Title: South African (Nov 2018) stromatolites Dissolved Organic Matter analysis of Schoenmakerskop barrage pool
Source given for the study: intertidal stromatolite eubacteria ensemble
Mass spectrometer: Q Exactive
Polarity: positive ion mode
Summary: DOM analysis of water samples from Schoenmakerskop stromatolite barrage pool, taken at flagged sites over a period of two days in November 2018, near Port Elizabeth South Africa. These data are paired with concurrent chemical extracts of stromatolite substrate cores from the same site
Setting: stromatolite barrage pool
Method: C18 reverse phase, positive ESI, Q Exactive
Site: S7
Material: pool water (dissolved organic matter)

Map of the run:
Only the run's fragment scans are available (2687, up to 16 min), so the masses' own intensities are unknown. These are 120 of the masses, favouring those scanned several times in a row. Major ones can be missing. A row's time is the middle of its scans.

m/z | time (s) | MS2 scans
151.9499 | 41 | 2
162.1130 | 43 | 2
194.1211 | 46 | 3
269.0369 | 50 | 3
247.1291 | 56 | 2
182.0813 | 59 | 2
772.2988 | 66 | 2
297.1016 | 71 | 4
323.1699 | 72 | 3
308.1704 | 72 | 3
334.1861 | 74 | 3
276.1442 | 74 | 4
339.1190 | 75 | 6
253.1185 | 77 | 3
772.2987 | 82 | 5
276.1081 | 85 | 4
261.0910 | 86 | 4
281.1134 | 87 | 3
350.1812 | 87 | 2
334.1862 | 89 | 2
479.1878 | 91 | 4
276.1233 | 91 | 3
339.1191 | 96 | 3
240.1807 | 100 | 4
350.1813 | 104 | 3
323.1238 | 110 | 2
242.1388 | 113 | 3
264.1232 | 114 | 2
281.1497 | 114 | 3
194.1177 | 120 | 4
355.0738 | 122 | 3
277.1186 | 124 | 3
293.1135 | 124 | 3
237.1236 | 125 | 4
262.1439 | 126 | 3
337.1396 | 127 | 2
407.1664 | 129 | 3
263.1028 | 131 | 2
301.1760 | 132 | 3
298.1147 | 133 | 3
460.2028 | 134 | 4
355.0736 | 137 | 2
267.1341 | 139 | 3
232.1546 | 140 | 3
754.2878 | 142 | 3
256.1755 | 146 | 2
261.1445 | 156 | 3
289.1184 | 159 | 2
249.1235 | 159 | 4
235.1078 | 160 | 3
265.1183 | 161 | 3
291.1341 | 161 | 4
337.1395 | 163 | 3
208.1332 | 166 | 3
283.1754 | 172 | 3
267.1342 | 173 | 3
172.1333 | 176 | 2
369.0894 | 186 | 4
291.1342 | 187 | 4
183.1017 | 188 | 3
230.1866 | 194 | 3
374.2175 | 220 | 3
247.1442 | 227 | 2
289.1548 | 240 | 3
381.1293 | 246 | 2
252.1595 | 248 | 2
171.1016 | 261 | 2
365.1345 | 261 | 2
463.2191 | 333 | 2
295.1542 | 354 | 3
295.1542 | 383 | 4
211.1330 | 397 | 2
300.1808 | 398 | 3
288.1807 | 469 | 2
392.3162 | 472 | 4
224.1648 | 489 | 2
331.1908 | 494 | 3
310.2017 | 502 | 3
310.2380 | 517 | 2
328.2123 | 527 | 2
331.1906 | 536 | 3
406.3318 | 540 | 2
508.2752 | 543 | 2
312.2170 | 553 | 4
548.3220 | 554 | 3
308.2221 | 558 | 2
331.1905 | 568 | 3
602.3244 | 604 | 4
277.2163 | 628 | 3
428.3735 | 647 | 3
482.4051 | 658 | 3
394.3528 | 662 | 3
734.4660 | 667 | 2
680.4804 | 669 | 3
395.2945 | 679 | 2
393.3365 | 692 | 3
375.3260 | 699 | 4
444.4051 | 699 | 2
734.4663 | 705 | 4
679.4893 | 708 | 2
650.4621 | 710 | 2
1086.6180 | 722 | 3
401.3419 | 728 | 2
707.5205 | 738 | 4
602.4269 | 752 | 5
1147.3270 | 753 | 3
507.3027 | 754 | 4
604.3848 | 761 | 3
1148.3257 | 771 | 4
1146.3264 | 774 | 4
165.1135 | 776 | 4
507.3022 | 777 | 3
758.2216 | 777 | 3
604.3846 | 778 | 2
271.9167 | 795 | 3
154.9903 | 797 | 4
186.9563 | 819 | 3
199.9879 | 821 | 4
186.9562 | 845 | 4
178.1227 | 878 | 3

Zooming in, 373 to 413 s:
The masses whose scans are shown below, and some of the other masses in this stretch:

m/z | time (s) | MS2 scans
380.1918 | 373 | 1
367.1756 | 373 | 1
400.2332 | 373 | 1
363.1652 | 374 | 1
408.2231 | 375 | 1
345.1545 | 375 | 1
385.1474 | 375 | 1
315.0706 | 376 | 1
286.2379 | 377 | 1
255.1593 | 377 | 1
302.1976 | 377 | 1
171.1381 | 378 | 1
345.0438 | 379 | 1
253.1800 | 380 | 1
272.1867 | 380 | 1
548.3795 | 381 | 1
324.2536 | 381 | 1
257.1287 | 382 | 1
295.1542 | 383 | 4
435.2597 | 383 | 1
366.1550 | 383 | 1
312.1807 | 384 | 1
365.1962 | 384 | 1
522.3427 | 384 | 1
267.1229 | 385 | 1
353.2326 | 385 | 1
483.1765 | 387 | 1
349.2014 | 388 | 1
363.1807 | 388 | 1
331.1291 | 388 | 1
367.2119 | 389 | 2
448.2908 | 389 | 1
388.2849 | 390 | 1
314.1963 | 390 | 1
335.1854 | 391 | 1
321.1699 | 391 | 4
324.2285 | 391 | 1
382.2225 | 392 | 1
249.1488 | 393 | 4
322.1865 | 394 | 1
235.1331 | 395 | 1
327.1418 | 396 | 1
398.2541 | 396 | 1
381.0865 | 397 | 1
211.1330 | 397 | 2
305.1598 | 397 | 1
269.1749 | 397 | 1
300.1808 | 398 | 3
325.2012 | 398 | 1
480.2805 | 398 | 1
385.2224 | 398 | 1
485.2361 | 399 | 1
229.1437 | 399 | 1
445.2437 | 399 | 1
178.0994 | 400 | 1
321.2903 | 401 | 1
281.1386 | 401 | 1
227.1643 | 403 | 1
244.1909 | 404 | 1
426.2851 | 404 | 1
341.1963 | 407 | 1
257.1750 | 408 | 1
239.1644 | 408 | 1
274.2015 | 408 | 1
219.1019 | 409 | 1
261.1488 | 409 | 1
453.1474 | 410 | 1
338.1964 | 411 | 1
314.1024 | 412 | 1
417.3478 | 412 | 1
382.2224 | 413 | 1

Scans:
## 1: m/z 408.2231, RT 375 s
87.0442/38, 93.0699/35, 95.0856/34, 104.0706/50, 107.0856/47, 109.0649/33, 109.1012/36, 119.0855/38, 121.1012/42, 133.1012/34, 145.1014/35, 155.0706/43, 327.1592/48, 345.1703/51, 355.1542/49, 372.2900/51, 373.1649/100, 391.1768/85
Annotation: The ion is C18H34NO9+. A better scan would help confirm this.
Peak assignments: 155.0706 C8H11O3+; 119.0855 C9H11+; 109.1012 C8H13+; 109.0649 C7H9O+; 107.0856 C8H11+; 95.0856 C7H11+; 93.0699 C7H9+; 87.0442 C4H7O2+

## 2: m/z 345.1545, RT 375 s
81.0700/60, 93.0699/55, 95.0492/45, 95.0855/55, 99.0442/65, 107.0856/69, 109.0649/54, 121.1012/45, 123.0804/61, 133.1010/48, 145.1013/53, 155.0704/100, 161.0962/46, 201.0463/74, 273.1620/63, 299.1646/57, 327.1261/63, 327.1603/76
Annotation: Tentative composition C16H25O8+. This ion alone may not settle the call.
Peak assignments: 161.0962 C11H13O+; 155.0704 C8H11O3+; 109.0649 C7H9O+; 107.0856 C8H11+; 99.0442 C5H7O2+; 95.0855 C7H11+; 95.0492 C6H7O+; 93.0699 C7H9+; 81.0700 C6H9+

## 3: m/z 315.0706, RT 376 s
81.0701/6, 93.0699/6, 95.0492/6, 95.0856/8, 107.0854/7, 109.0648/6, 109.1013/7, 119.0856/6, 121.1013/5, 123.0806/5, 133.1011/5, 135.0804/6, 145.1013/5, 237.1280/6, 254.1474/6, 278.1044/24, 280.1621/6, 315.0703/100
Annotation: Low-mass fragments fit 119.0856 C9H11+, 109.1013 C8H13+, 109.0648 C7H9O+, 107.0854 C8H11+, 95.0856 C7H11+, 95.0492 C6H7O+, 93.0699 C7H9+, 81.0701 C6H9+. No formula scored well. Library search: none.

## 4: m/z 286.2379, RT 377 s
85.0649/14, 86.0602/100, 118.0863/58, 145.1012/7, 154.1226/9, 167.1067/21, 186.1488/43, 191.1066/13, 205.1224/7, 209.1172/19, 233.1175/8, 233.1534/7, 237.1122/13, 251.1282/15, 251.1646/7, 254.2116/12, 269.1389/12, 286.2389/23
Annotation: C16H32NO3+; most likely C16H31NO3 as [M+H]+. No structure assigned.
Peak assignments: 286.2389 precursor; 254.2116 C15H28NO2+ loss of CH4O; 186.1488 C10H20NO2+; 154.1226 C9H16NO+; 118.0863 C5H12NO2+; 86.0602 C4H8NO+; 85.0649 C5H9O+

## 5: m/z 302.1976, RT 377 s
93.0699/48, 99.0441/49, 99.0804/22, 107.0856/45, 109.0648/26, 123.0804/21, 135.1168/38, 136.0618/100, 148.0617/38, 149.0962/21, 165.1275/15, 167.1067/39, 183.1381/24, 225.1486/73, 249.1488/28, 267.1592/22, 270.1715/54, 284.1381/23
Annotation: Losses from the precursor: CH4O to 270.1715, H2O + NH3 to 267.1592. Low-mass fragments fit 165.1275 C11H17O+, 148.0617 C6H6N5+, 136.0618 C5H6N5+, 135.1168 C10H15+, 109.0648 C7H9O+, 107.0856 C8H11+, 99.0804 C6H11O+, 99.0441 C5H7O2+, 93.0699 C7H9+. No formula scored well. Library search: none.

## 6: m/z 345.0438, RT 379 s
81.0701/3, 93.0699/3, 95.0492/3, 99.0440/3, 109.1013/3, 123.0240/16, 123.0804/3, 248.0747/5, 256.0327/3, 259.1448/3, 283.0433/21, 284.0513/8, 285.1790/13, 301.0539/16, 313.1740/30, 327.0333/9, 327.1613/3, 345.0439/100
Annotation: Tentative composition C17H11ClFN2O3+. A better scan would help confirm this.
Peak assignments: 345.0439 precursor; 327.0333 C17H9ClFN2O2+ loss of H2O; 301.0539 C16H11ClFN2O+ loss of CO2; 284.0513 C16H10ClFN2+•; 283.0433 C16H9ClFN2+ loss of CH2O3; 256.0327 C15H8ClFN+ loss of C2H3NO3; 248.0747 C16H9FN2+•; 123.0240 C7H4FO+; 99.0440 C5H7O2+; 95.0492 C6H7O+

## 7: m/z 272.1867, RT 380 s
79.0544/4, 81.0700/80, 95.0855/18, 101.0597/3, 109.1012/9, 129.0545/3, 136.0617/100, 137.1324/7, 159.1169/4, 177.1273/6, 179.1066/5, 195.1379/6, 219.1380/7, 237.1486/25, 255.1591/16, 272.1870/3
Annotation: Tentative composition C15H22N5+.
Peak assignments: 272.1870 precursor; 159.1169 C12H15+; 137.1324 C10H17+; 136.0617 C5H6N5+; 109.1012 C8H13+; 95.0855 C7H11+; 81.0700 C6H9+

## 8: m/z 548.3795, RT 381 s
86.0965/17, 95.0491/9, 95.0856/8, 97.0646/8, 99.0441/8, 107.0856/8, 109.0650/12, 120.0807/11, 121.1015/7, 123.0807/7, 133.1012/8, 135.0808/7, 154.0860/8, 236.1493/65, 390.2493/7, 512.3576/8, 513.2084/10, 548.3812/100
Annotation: Tentative composition C28H54NO9+.
Peak assignments: 548.3812 precursor; 512.3576 C28H50NO7+ loss of 2 H2O; 390.2493 C19H36NO7+; 236.1493 C10H22NO5+; 154.0860 C8H12NO2+; 120.0807 C8H10N+; 109.0650 C7H9O+; 107.0856 C8H11+; 99.0441 C5H7O2+; 97.0646 C6H9O+; 95.0856 C7H11+; 95.0491 C6H7O+; 86.0965 C5H12N+

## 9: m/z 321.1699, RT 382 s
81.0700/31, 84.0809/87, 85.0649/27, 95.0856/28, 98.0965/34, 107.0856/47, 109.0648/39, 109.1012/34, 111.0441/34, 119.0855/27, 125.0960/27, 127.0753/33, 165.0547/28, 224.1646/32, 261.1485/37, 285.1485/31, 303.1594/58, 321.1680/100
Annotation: Losses from the precursor: H2O to 303.1594, 2 H2O to 285.1485, C2H4O2 to 261.1485. Low-mass fragments fit 127.0753 C7H11O2+, 125.0960 C8H13O+, 119.0855 C9H11+, 111.0441 C6H7O2+, 109.1012 C8H13+, 109.0648 C7H9O+, 107.0856 C8H11+, 98.0965 C6H12N+, 95.0856 C7H11+, 85.0649 C5H9O+, 84.0809 C5H10N+, 81.0700 C6H9+. No formula scored well. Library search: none.

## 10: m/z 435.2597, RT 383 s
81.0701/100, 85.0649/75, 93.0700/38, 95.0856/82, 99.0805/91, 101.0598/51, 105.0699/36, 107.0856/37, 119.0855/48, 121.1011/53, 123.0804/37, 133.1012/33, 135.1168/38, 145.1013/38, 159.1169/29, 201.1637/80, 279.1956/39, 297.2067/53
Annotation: Low-mass fragments fit 159.1169 C12H15+, 135.1168 C10H15+, 119.0855 C9H11+, 107.0856 C8H11+, 105.0699 C8H9+, 101.0598 C5H9O2+, 99.0805 C6H11O+, 95.0856 C7H11+, 93.0700 C7H9+, 85.0649 C5H9O+, 81.0701 C6H9+. No formula scored well. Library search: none.

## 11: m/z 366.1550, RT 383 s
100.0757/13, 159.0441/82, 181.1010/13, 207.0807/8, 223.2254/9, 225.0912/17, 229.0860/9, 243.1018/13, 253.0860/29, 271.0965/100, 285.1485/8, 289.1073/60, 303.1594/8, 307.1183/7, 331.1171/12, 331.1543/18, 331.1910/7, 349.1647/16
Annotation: C18H24NO7+; most likely C18H20O7 as [M+NH4]+. No structure assigned.
Peak assignments: 331.1171 C18H19O6+ loss of H2O + NH3; 307.1183 C16H19O6+ loss of C2H5NO; 289.1073 C16H17O5+ loss of C2H7NO2; 271.0965 C16H15O4+; 253.0860 C16H13O3+; 243.1018 C15H15O3+; 229.0860 C14H13O3+; 225.0912 C15H13O2+; 207.0807 C15H11O+; 181.1010 C14H13+; 159.0441 C10H7O2+

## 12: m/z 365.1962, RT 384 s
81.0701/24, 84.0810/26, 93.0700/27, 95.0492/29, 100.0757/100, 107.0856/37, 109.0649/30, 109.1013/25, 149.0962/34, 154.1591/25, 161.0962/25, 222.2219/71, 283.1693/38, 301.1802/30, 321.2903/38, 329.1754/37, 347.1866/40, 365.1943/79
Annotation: Losses from the precursor: H2O to 347.1866, 2 H2O to 329.1754, CH2O2 + H2O to 301.1802. Low-mass fragments fit 154.1591 C10H20N+, 149.0962 C10H13O+, 109.1013 C8H13+, 109.0649 C7H9O+, 107.0856 C8H11+, 100.0757 C5H10NO+, 95.0492 C6H7O+, 93.0700 C7H9+, 84.0810 C5H10N+, 81.0701 C6H9+. No formula scored well. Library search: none.

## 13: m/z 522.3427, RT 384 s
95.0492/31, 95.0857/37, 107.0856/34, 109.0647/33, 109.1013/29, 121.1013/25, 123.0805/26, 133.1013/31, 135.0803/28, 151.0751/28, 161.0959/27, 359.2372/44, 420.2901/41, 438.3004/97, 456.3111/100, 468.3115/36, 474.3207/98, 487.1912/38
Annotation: The ion is C29H48NO7+.
Peak assignments: 474.3207 C28H44NO5+ loss of CH4O2; 468.3115 C29H42NO4+ loss of 3 H2O; 456.3111 C28H42NO4+; 438.3004 C28H40NO3+; 420.2901 C28H38NO2+; 359.2372 C26H31O+; 161.0959 C11H13O+; 151.0751 C9H11O2+; 109.1013 C8H13+; 109.0647 C7H9O+; 107.0856 C8H11+; 95.0857 C7H11+; 95.0492 C6H7O+

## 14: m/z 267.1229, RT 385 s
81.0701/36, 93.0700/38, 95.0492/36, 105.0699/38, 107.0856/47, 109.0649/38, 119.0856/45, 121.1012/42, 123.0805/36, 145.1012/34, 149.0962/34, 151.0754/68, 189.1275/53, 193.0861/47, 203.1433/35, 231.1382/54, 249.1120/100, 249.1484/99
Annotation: Losses from the precursor: H2O to 249.1120, C6H10O5 to 105.0699. Low-mass fragments fit 151.0754 C9H11O2+, 149.0962 C10H13O+, 119.0856 C9H11+, 109.0649 C7H9O+, 107.0856 C8H11+, 105.0699 C8H9+, 95.0492 C6H7O+, 93.0700 C7H9+, 81.0701 C6H9+. No formula scored well. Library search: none.

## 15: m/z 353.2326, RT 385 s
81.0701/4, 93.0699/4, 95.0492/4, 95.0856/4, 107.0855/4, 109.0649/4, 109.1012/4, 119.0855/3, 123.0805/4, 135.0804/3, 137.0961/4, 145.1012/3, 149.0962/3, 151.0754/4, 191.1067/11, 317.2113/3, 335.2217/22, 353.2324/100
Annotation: The ion is C20H33O5+.
Peak assignments: 353.2324 precursor; 335.2217 C20H31O4+ loss of H2O; 317.2113 C20H29O3+ loss of 2 H2O; 191.1067 C12H15O2+; 151.0754 C9H11O2+; 149.0962 C10H13O+; 137.0961 C9H13O+; 119.0855 C9H11+; 109.1012 C8H13+; 109.0649 C7H9O+; 107.0855 C8H11+; 95.0856 C7H11+; 95.0492 C6H7O+; 93.0699 C7H9+; 81.0701 C6H9+

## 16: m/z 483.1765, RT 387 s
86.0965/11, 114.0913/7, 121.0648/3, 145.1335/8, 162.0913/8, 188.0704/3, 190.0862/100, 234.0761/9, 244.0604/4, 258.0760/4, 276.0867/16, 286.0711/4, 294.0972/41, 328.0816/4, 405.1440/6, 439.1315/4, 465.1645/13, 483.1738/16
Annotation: The ion is C25H27N2O8+.
Peak assignments: 483.1738 precursor; 465.1645 C25H25N2O7+ loss of H2O; 405.1440 C23H21N2O5+ loss of C2H6O3; 328.0816 C17H14NO6+; 294.0972 C14H16NO6+; 276.0867 C14H14NO5+; 234.0761 C12H12NO4+; 190.0862 C11H12NO2+; 162.0913 C10H12NO+; 145.1335 C7H17N2O+; 114.0913 C6H12NO+; 86.0965 C5H12N+

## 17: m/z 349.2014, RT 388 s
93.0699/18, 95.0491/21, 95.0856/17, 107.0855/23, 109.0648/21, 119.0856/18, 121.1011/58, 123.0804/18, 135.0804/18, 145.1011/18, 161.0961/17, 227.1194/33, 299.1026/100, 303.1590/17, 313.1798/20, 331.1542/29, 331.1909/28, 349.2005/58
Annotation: C20H29O5+; most likely C20H28O5 as [M+H]+. No structure assigned.
Peak assignments: 349.2005 precursor; 331.1909 C20H27O4+ loss of H2O; 313.1798 C20H25O3+ loss of 2 H2O; 303.1590 C18H23O4+ loss of C2H6O; 161.0961 C11H13O+; 119.0856 C9H11+; 109.0648 C7H9O+; 107.0855 C8H11+; 95.0856 C7H11+; 95.0491 C6H7O+; 93.0699 C7H9+

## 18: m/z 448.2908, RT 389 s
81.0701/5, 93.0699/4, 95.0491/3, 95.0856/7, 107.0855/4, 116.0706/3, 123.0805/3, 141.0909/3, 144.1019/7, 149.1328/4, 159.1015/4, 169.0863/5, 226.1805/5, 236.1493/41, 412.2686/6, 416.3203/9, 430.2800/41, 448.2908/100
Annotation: C22H42NO8+; most likely C22H41NO8 as [M+H]+. No structure assigned.
Peak assignments: 448.2908 precursor; 430.2800 C22H40NO7+ loss of H2O; 412.2686 C22H38NO6+ loss of 2 H2O; 236.1493 C10H22NO5+; 226.1805 C13H24NO2+; 169.0863 C9H13O3+; 159.1015 C8H15O3+; 149.1328 C11H17+; 144.1019 C7H14NO2+; 141.0909 C8H13O2+; 116.0706 C5H10NO2+; 107.0855 C8H11+; 95.0856 C7H11+; 95.0491 C6H7O+; 93.0699 C7H9+; 81.0701 C6H9+

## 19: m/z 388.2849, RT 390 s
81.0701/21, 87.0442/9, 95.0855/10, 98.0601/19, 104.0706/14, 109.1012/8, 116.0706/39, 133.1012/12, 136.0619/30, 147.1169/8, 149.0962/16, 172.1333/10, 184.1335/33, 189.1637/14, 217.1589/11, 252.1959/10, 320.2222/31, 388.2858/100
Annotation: Tentative composition C24H38NO3+.
Peak assignments: 388.2858 precursor; 320.2222 C19H30NO3+ loss of C5H8; 252.1959 C15H26NO2+; 217.1589 C15H21O+; 189.1637 C14H21+; 184.1335 C10H18NO2+; 172.1333 C9H18NO2+; 149.0962 C10H13O+; 147.1169 C11H15+; 116.0706 C5H10NO2+; 109.1012 C8H13+; 104.0706 C4H10NO2+; 98.0601 C5H8NO+; 95.0855 C7H11+; 87.0442 C4H7O2+; 81.0701 C6H9+

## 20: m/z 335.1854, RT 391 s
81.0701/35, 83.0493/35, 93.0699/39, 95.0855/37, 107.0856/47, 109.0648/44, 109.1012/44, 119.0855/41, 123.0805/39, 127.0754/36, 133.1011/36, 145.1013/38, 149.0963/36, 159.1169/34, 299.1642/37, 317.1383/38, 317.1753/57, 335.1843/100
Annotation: Tentative composition C19H27O5+. The call may need more than this one scan.
Peak assignments: 335.1843 precursor; 317.1753 C19H25O4+ loss of H2O; 299.1642 C19H23O3+ loss of 2 H2O; 159.1169 C12H15+; 149.0963 C10H13O+; 127.0754 C7H11O2+; 119.0855 C9H11+; 109.1012 C8H13+; 109.0648 C7H9O+; 107.0856 C8H11+; 95.0855 C7H11+; 93.0699 C7H9+; 83.0493 C5H7O+; 81.0701 C6H9+

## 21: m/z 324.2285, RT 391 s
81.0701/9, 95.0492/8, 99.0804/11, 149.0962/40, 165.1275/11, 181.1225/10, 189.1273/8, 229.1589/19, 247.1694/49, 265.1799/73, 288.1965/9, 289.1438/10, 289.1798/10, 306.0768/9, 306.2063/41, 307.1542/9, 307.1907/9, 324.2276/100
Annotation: Tentative composition C17H30N3O3+. The call may need more than this one scan.
Peak assignments: 324.2276 precursor; 265.1799 C16H25O3+ loss of CH5N3; 247.1694 C16H23O2+ loss of CH7N3O; 229.1589 C16H21O+; 189.1273 C13H17O+; 181.1225 C11H17O2+; 165.1275 C11H17O+; 149.0962 C10H13O+; 99.0804 C6H11O+; 95.0492 C6H7O+; 81.0701 C6H9+

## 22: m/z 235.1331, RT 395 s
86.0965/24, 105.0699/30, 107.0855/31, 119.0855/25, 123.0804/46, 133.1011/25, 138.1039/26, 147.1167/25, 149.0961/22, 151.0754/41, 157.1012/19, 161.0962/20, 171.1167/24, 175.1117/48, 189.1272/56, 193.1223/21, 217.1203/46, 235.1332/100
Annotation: Losses from the precursor: C2H2O to 193.1223, CH2O2 to 189.1272, C2H4O2 to 175.1117, CH2O2 + H2O to 171.1167. Low-mass fragments fit 171.1167 C13H15+, 157.1012 C12H13+, 151.0754 C9H11O2+, 149.0961 C10H13O+, 147.1167 C11H15+, 119.0855 C9H11+, 107.0855 C8H11+, 105.0699 C8H9+, 86.0965 C5H12N+. No formula scored well. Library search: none.

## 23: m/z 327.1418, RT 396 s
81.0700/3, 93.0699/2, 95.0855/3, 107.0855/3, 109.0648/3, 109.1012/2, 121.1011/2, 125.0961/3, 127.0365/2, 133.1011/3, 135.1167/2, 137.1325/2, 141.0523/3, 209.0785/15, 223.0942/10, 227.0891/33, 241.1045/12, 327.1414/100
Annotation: C14H24NaO7+; most likely C14H24O7 as [M+Na]+. No structure assigned.
Peak assignments: 327.1414 precursor; 241.1045 C10H18NaO5+ loss of C4H6O2; 227.0891 C9H16NaO5+; 223.0942 C10H16NaO4+; 209.0785 C9H14NaO4+; 141.0523 C5H10NaO3+; 137.1325 C10H17+; 135.1167 C10H15+; 127.0365 C4H8NaO3+; 125.0961 C8H13O+; 109.1012 C8H13+; 109.0648 C7H9O+; 107.0855 C8H11+; 95.0855 C7H11+; 93.0699 C7H9+; 81.0700 C6H9+

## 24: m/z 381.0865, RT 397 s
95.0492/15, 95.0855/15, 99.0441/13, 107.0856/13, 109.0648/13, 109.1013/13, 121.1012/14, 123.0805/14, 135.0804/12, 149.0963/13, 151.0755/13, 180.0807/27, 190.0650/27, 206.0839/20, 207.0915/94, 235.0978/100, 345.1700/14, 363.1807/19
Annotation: C18H14ClN6O2+; most likely C18H13ClN6O2 as [M+H]+. No structure assigned.
Peak assignments: 235.0978 C14H11N4+; 207.0915 C14H11N2+; 206.0839 C14H10N2+•; 190.0650 C14H8N+; 180.0807 C13H10N+; 109.0648 C7H9O+; 99.0441 C5H7O2+; 95.0492 C6H7O+
Chance of each structure for C18H13ClN6O2 [M+H]+: 0.17 O=C(O)c1c(Cl)ncn1Cc1ccc(-c2ccccc2-c2nn[nH]n2)cc1; 0.03 O=c1[nH]c(=O)n(Cc2ccc(-c3ccccc3-c3nn[nH]n3)cc2)cc1Cl (in silico); 0.80 none of these

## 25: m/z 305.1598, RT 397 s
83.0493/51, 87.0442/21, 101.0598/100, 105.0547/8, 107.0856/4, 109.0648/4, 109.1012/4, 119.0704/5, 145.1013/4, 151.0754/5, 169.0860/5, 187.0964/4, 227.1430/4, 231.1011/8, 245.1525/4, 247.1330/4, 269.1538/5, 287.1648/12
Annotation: Appears at about the same time as scan 23, and together they fit one molecule, C14H24O7, as [M+Na]+ there and [M+H]+ here. The ion is then C14H25O7+.
Peak assignments: 187.0964 C9H15O4+; 169.0860 C9H13O3+; 151.0754 C9H11O2+; 119.0704 C5H11O3+; 109.1012 C8H13+; 109.0648 C7H9O+; 107.0856 C8H11+; 105.0547 C4H9O3+; 101.0598 C5H9O2+; 87.0442 C4H7O2+; 83.0493 C5H7O+

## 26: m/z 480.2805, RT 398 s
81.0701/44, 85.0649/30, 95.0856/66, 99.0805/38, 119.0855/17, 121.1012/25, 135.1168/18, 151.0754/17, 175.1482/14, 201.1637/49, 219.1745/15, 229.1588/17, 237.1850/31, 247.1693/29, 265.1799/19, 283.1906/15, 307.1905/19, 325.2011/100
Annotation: C22H42NO10+; most likely C22H38O10 as [M+NH4]+. No structure assigned.
Peak assignments: 283.1906 C16H27O4+; 247.1693 C16H23O2+; 237.1850 C15H25O2+; 229.1588 C16H21O+; 219.1745 C15H23O+; 201.1637 C15H21+; 175.1482 C13H19+; 151.0754 C9H11O2+; 135.1168 C10H15+; 119.0855 C9H11+; 99.0805 C6H11O+; 95.0856 C7H11+; 85.0649 C5H9O+; 81.0701 C6H9+

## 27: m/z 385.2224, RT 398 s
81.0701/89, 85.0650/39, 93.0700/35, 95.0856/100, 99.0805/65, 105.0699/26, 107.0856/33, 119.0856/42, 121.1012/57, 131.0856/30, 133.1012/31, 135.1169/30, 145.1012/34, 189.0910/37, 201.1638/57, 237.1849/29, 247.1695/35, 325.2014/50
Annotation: The ion is C20H33O7+.
Peak assignments: 325.2014 C18H29O5+ loss of C2H4O2; 247.1695 C16H23O2+; 237.1849 C15H25O2+; 201.1638 C15H21+; 189.0910 C12H13O2+; 135.1169 C10H15+; 131.0856 C10H11+; 119.0856 C9H11+; 107.0856 C8H11+; 105.0699 C8H9+; 99.0805 C6H11O+; 95.0856 C7H11+; 93.0700 C7H9+; 85.0650 C5H9O+; 81.0701 C6H9+

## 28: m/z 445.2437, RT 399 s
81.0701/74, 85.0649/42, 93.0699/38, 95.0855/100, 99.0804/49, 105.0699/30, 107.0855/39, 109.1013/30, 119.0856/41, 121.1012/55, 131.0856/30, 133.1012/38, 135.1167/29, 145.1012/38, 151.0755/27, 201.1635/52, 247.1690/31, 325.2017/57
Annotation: C22H37O9+; most likely C22H36O9 as [M+H]+. No structure assigned.
Peak assignments: 325.2017 C18H29O5+; 247.1690 C16H23O2+; 201.1635 C15H21+; 151.0755 C9H11O2+; 135.1167 C10H15+; 131.0856 C10H11+; 119.0856 C9H11+; 109.1013 C8H13+; 107.0855 C8H11+; 105.0699 C8H9+; 99.0804 C6H11O+; 95.0855 C7H11+; 93.0699 C7H9+; 85.0649 C5H9O+; 81.0701 C6H9+

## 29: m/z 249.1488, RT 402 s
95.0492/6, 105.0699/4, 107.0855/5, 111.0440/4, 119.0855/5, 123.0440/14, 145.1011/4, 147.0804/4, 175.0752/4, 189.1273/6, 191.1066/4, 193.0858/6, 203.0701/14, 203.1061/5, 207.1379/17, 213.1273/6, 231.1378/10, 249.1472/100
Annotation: C15H21O3+; most likely C15H20O3 as [M+H]+. No structure assigned.
Peak assignments: 249.1472 precursor; 231.1378 C15H19O2+ loss of H2O; 213.1273 C15H17O+ loss of 2 H2O; 207.1379 C13H19O2+ loss of C2H2O; 203.1061 C13H15O2+ loss of C2H6O; 193.0858 C11H13O3+ loss of C4H8; 191.1066 C12H15O2+ loss of C3H6O; 189.1273 C13H17O+ loss of C2H4O2; 175.0752 C11H11O2+ loss of C4H10O; 147.0804 C10H11O+; 123.0440 C7H7O2+; 119.0855 C9H11+; 111.0440 C6H7O2+; 107.0855 C8H11+; 105.0699 C8H9+; 95.0492 C6H7O+

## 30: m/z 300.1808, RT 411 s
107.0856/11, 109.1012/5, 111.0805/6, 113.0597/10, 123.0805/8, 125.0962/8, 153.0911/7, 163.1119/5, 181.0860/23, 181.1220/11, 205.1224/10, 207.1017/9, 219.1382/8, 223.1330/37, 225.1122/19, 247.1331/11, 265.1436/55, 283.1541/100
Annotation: C15H26NO5+; most likely C15H22O5 as [M+NH4]+. No structure assigned.
Peak assignments: 283.1541 C15H23O5+ loss of NH3; 265.1436 C15H21O4+ loss of H2O + NH3; 247.1331 C15H19O3+ loss of 2 H2O + NH3; 225.1122 C12H17O4+ loss of C3H9NO; 223.1330 C13H19O3+ loss of C2H7NO2; 219.1382 C14H19O2+; 207.1017 C12H15O3+; 205.1224 C13H17O2+; 181.1220 C11H17O2+; 181.0860 C10H13O3+; 163.1119 C11H15O+; 153.0911 C9H13O2+; 125.0962 C8H13O+; 113.0597 C6H9O2+; 111.0805 C7H11O+; 109.1012 C8H13+; 107.0856 C8H11+

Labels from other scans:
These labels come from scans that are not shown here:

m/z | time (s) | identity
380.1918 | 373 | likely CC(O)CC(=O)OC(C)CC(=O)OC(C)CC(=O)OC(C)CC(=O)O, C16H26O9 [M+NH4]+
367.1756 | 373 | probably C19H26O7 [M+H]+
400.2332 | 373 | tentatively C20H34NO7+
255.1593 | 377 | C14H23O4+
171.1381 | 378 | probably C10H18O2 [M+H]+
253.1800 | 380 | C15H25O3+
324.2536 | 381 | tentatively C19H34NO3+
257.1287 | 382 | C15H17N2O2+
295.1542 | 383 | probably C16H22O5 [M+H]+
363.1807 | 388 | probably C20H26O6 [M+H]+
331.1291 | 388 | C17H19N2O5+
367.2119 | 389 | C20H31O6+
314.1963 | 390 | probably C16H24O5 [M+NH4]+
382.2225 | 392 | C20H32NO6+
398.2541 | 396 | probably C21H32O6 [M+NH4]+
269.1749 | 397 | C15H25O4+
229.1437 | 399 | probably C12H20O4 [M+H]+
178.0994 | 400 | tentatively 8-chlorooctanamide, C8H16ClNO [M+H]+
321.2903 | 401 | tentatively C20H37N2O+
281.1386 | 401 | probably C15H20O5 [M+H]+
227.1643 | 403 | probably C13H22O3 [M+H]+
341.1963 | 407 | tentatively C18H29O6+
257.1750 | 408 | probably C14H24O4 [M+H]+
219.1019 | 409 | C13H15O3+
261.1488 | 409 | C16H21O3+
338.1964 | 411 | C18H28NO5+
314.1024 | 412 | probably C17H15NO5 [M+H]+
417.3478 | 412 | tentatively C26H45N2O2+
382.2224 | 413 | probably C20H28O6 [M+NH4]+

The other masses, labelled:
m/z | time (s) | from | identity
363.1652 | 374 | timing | probably [M+H]+ of the molecule that gives 380.1918 (C16H26O9)
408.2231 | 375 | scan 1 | probably C18H34NO9+
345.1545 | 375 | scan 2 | tentatively C16H25O8+
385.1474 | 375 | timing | probably [M+Na]+ of the molecule that gives 380.1918 (C16H26O9)
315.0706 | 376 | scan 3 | unassigned
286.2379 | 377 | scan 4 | probably C16H31NO3 [M+H]+
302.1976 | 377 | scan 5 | unassigned
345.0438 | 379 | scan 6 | tentatively C17H11ClFN2O3+
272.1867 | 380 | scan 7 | tentatively C15H22N5+
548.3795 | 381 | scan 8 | tentatively C28H54NO9+
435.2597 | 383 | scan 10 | unassigned
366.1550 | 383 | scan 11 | probably C18H20O7 [M+NH4]+
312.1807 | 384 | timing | probably [M+NH4]+ of the molecule that gives 295.1542 (C16H22O5)
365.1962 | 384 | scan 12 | unassigned
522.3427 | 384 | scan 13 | C29H48NO7+
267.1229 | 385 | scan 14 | unassigned
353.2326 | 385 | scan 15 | C20H33O5+
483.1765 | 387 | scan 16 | C25H27N2O8+
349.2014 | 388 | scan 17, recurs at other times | probably C20H28O5 [M+H]+ (perhaps background, or a peak's tail)
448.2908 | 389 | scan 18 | probably C22H41NO8 [M+H]+
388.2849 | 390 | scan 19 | tentatively C24H38NO3+
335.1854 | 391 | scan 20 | tentatively C19H27O5+
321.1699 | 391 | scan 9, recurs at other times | unassigned (perhaps background, or a peak's tail)
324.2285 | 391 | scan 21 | tentatively C17H30N3O3+
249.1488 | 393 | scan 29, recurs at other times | probably C15H20O3 [M+H]+ (perhaps background, or a peak's tail)
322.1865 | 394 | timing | probably [M+NH4]+ of the molecule that gives 305.1598 (C14H24O7)
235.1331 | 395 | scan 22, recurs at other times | unassigned (perhaps background, or a peak's tail)
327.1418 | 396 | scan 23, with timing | probably [M+Na]+ of the molecule that gives 305.1598 (C14H24O7)
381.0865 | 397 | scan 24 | probably C18H13ClN6O2 [M+H]+
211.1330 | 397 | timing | probably [M+H-H2O]+ of the molecule that gives 229.1437 (C12H20O4)
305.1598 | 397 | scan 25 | probably C14H24O7 [M+H]+
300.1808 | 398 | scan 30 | probably C15H22O5 [M+NH4]+
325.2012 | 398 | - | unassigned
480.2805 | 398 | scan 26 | probably C22H38O10 [M+NH4]+
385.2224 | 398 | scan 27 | C20H33O7+
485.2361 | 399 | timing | probably [M+Na]+ of the molecule that gives 480.2805 (C22H38O10)
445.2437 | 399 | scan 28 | probably C22H36O9 [M+H]+
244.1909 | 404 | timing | probably [M+NH4]+ of the molecule that gives 227.1643 (C13H22O3)
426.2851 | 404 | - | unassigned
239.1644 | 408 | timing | probably [M+H-H2O]+ of the molecule that gives 257.1750 (C14H24O4)
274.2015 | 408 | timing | probably [M+NH4]+ of the molecule that gives 257.1750 (C14H24O4)
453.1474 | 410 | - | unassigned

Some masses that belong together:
- At 373 s, 3 masses probably come from one molecule, likely CC(O)CC(=O)OC(C)CC(=O)OC(C)CC(=O)OC(C)CC(=O)O (C16H26O9): 380.1918 [M+NH4]+, 363.1652 [M+H]+ and 385.1474 [M+Na]+.
- At 383 s, 2 masses probably come from one molecule, C16H22O5: 295.1542 [M+H]+ and 312.1807 [M+NH4]+.
- At 397 s, 3 masses probably come from one molecule, C14H24O7: 305.1598 [M+H]+, 327.1418 [M+Na]+ and 322.1865 [M+NH4]+.
- At 398 s, 2 masses probably come from one molecule, C22H38O10: 480.2805 [M+NH4]+ and 485.2361 [M+Na]+.
- At 399 s, 2 masses probably come from one molecule, C12H20O4: 229.1437 [M+H]+ and 211.1330 [M+H-H2O]+.
- At 403 s, 2 masses probably come from one molecule, C13H22O3: 227.1643 [M+H]+ and 244.1909 [M+NH4]+.
- At 408 s, 3 masses probably come from one molecule, C14H24O4: 257.1750 [M+H]+, 274.2015 [M+NH4]+ and 239.1644 [M+H-H2O]+.